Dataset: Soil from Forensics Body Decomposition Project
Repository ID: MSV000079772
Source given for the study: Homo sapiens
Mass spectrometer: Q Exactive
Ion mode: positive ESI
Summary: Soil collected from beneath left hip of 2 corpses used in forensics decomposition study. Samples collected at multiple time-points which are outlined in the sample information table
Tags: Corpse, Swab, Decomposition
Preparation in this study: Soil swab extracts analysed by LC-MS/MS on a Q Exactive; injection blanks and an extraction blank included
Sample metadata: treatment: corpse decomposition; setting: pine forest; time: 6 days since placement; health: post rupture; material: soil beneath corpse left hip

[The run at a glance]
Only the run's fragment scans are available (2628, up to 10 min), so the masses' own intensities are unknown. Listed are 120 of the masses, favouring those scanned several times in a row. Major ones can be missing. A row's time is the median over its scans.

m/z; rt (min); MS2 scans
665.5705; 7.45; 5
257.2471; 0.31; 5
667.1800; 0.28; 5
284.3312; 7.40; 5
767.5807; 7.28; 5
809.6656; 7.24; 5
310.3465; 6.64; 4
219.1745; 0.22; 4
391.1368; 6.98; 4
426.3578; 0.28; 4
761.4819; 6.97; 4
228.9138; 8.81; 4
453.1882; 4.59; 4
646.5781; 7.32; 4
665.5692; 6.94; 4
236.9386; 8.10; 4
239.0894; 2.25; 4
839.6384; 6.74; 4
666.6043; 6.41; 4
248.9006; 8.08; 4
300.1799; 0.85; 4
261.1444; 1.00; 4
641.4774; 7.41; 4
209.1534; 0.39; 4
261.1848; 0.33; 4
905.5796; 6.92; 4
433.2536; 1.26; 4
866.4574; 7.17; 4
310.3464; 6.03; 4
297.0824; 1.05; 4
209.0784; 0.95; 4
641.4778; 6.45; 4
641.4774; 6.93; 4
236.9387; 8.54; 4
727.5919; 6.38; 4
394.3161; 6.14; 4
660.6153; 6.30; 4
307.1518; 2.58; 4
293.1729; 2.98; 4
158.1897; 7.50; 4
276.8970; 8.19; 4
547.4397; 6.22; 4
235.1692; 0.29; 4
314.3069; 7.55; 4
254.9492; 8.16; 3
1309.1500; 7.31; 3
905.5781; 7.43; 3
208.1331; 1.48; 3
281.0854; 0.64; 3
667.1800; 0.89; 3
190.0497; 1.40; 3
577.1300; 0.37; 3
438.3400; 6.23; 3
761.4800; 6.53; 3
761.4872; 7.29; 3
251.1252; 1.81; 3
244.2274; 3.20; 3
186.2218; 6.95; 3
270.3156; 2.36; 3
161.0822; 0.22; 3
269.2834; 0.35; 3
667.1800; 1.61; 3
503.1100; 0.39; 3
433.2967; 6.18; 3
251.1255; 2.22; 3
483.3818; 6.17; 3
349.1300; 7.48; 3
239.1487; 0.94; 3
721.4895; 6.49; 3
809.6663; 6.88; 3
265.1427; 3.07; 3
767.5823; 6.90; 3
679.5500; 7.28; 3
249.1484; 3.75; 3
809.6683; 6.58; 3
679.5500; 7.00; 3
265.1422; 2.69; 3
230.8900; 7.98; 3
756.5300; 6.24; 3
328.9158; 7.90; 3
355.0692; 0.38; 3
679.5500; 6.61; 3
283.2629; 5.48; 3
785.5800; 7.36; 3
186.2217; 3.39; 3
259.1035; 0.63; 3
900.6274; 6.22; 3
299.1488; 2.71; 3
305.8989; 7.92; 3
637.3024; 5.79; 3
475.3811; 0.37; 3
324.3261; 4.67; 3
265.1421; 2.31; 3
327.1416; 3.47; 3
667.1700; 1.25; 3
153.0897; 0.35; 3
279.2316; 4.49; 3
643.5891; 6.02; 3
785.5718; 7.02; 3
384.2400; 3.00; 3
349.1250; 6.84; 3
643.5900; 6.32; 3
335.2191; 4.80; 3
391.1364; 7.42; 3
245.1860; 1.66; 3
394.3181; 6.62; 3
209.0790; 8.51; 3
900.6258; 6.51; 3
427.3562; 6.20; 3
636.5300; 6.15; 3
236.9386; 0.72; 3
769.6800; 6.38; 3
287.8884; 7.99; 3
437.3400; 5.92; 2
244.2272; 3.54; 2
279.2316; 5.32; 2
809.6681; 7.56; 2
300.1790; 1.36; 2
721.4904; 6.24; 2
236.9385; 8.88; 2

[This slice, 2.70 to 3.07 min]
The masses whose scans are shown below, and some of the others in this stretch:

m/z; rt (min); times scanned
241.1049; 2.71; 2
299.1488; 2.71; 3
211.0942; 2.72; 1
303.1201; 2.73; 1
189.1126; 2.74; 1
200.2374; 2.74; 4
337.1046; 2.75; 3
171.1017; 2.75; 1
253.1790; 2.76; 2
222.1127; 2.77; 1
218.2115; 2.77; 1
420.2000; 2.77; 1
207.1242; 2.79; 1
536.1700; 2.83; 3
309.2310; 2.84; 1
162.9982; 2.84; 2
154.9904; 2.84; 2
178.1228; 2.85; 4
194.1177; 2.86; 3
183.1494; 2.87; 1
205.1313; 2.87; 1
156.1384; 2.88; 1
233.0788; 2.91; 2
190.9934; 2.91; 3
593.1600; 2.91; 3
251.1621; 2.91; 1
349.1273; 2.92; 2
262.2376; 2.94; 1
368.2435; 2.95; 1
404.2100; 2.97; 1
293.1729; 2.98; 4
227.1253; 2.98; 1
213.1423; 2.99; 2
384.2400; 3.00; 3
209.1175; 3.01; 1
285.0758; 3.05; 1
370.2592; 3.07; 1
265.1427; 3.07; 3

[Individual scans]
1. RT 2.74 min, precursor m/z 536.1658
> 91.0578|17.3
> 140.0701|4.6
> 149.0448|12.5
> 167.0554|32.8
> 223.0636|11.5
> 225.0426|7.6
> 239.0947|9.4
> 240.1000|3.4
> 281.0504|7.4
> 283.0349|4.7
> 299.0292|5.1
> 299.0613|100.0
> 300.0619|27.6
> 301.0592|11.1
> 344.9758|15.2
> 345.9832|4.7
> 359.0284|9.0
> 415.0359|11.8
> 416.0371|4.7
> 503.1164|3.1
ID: Reads as siloxane background ion.

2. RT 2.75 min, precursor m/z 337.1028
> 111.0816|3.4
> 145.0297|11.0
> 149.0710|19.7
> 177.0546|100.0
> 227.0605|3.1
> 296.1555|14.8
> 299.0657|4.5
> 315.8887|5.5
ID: Ranked ion formulas (unconfirmed): C15H17N2O7+ 0.59. If right, neutral C15H16N2O7, [M+H]+. Under C15H17N2O7+: peaks explained: 177.0546 C10H9O3+, 149.0710 C8H9N2O+, 145.0297 C9H5O2+.

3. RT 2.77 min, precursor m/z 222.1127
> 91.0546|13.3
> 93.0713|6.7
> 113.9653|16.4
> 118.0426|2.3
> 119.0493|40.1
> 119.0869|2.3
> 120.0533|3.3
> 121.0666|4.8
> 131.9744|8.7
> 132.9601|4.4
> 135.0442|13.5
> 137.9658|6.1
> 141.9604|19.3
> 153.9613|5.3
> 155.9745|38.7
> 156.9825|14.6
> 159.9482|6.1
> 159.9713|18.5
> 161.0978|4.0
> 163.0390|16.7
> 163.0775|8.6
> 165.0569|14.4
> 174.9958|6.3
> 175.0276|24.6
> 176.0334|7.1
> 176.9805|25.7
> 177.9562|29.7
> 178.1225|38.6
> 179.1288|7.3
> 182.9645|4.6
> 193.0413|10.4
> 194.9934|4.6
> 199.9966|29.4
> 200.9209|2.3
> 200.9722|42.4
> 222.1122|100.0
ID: The ion is C12H16NO3+. Much of the strong signal is not assigned to this ion.

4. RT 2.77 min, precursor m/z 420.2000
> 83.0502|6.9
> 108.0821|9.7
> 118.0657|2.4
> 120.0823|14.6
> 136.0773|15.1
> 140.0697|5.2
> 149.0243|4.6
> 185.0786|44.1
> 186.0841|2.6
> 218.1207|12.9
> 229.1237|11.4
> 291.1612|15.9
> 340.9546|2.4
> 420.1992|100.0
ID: Fragments with one fitting formula: 118.0657 C8H8N+, 83.0502 C5H7O+.

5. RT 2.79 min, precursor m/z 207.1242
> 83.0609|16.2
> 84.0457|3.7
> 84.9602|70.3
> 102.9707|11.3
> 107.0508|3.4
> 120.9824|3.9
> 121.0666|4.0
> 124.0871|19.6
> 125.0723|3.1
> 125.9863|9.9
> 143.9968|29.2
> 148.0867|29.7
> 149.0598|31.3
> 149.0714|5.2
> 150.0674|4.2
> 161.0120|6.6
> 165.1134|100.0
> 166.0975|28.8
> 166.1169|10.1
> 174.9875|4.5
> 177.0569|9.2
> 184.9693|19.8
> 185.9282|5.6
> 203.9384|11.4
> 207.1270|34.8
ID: The ion is C10H15N4O+.
Peaks: 166.0975 C8H12N3O+ loss of C2H3N | 165.1134 C8H13N4+ loss of C2H2O | 150.0674 C7H8N3O+ loss of C3H7N | 149.0714 C8H9N2O+ loss of C2H6N2 | 148.0867 C8H10N3+ loss of C2H5NO | 124.0871 C6H10N3+ loss of C4H5NO | 83.0609 C4H7N2+

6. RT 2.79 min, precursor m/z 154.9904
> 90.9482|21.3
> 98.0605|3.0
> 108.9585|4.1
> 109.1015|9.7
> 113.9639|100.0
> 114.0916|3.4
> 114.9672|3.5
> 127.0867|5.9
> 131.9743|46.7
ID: Reads as iron adduct ion (FeC4H7N2O+).

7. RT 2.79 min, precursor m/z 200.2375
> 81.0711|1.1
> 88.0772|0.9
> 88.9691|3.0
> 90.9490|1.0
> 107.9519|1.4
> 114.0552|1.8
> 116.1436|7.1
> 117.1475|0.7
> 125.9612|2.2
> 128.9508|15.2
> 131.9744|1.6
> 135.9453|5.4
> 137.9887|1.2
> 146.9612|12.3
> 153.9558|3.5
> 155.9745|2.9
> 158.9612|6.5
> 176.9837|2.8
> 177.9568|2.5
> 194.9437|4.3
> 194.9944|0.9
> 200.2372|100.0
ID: Reads as inorganic or metal-containing ion.

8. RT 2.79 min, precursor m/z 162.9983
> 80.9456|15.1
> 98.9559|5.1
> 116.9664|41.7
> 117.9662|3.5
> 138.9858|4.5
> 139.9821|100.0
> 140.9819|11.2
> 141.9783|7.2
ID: Reads as inorganic or metal-containing ion.

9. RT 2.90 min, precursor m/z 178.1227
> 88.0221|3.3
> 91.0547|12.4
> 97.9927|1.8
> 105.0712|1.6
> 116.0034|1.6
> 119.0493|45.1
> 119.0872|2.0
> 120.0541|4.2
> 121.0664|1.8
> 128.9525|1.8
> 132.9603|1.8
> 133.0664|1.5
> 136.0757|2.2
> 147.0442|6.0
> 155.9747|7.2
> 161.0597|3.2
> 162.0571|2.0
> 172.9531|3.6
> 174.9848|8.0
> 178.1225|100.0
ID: The ion is C11H16NO+.
Peaks: 178.1225 C11H16NO+ (precursor) | 136.0757 C8H10NO+ loss of C3H6 | 119.0493 C8H7O+ loss of C3H9N | 91.0547 C7H7+ loss of C4H9NO

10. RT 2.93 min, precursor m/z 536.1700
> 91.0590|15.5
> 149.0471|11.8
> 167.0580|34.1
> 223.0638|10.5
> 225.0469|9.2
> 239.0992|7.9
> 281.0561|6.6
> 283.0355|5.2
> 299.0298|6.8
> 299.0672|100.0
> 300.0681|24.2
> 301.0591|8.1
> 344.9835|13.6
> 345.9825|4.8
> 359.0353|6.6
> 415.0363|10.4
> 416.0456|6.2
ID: Reads as siloxane background ion.

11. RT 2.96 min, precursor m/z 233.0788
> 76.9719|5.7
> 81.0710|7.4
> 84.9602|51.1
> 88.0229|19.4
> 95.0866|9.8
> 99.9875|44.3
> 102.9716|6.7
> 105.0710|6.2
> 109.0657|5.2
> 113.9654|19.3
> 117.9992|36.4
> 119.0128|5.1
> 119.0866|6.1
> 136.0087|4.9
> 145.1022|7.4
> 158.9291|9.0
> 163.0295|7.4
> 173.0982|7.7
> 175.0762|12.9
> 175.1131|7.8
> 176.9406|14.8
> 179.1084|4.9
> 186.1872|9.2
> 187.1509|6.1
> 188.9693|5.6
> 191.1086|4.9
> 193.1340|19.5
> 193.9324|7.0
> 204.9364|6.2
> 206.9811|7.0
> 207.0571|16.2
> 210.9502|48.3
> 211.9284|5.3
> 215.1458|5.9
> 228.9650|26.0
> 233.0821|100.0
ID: Fragments with one fitting formula: 119.0866 C9H11+, 109.0657 C7H9O+, 105.0710 C8H9+, 95.0866 C7H11+, 81.0710 C6H9+.

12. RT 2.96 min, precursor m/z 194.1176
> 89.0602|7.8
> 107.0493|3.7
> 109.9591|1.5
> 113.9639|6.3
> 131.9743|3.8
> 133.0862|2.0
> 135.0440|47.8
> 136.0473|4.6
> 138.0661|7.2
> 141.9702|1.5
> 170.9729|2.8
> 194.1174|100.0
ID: The ion is C11H16NO2+.
Peaks: 194.1174 C11H16NO2+ (precursor) | 135.0440 C8H7O2+ loss of C3H9N | 107.0493 C7H7O+ loss of C4H9NO

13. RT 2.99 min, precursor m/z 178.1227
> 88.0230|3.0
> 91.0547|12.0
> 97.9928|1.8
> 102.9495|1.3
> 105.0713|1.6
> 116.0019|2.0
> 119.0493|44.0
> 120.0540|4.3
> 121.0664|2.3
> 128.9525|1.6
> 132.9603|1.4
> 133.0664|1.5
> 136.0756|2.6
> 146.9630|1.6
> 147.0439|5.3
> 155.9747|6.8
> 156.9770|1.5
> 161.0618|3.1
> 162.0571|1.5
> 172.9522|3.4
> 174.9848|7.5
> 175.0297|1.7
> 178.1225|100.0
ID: The ion is C11H16NO+.
Peaks: 178.1225 C11H16NO+ (precursor) | 136.0756 C8H10NO+ loss of C3H6 | 119.0493 C8H7O+ loss of C3H9N | 91.0547 C7H7+ loss of C4H9NO

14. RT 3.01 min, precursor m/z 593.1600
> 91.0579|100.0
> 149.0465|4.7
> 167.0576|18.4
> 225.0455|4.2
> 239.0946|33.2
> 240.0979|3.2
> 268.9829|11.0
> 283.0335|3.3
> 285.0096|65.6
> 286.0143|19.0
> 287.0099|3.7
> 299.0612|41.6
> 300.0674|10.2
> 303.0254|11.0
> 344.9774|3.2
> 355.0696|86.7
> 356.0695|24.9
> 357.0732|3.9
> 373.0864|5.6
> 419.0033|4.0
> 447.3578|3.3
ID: Reads as siloxane background ion.

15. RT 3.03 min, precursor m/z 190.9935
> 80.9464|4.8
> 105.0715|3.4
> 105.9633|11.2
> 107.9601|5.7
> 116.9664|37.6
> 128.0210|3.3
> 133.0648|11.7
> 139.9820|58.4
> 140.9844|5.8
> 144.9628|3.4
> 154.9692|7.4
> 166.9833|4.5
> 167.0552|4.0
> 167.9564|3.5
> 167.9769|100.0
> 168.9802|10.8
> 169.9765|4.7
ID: Reads as inorganic or metal-containing ion.

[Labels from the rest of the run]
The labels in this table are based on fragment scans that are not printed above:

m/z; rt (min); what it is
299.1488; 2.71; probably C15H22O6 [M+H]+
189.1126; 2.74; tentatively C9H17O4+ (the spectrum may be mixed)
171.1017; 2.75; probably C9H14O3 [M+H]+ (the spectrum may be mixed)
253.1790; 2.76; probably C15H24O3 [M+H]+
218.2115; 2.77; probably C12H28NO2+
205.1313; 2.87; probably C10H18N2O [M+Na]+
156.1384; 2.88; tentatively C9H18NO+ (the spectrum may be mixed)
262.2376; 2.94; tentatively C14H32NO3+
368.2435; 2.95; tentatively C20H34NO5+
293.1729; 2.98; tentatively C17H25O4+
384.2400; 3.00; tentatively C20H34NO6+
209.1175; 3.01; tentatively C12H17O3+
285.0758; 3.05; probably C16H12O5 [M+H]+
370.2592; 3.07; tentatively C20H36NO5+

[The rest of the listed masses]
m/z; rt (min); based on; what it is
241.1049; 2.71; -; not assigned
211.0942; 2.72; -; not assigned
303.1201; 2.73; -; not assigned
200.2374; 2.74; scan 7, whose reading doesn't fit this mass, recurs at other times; not assigned (perhaps background, or a peak's tail)
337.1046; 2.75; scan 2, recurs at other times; not assigned (perhaps background, or a peak's tail)
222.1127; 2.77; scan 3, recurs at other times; probably C12H16NO3+ (the spectrum may be mixed) (perhaps background, or a peak's tail)
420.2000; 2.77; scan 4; not assigned
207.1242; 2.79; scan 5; C10H15N4O+
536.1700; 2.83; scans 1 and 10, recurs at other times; probably a siloxane background ion (perhaps background, or a peak's tail)
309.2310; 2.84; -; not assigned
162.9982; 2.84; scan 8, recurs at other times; probably an inorganic or metal-containing ion (perhaps background, or a peak's tail)
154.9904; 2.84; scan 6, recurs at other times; probably an iron adduct ion (perhaps background, or a peak's tail)
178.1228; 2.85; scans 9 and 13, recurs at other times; C11H16NO+ (perhaps background, or a peak's tail)
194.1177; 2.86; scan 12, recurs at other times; C11H16NO2+ (perhaps background, or a peak's tail)
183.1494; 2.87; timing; probably [M+H]+ of the molecule that gives 205.1313 (C10H18N2O)
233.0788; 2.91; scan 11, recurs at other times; not assigned (perhaps background, or a peak's tail)
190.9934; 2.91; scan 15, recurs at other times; probably an inorganic or metal-containing ion (perhaps background, or a peak's tail)
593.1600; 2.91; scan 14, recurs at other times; probably a siloxane background ion (perhaps background, or a peak's tail)
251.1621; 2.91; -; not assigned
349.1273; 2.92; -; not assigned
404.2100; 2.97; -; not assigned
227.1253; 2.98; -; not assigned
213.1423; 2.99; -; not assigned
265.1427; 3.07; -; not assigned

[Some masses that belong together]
- At 2.87 min, 2 masses probably come from one molecule, C10H18N2O: 205.1313 [M+Na]+ and 183.1494 [M+H]+.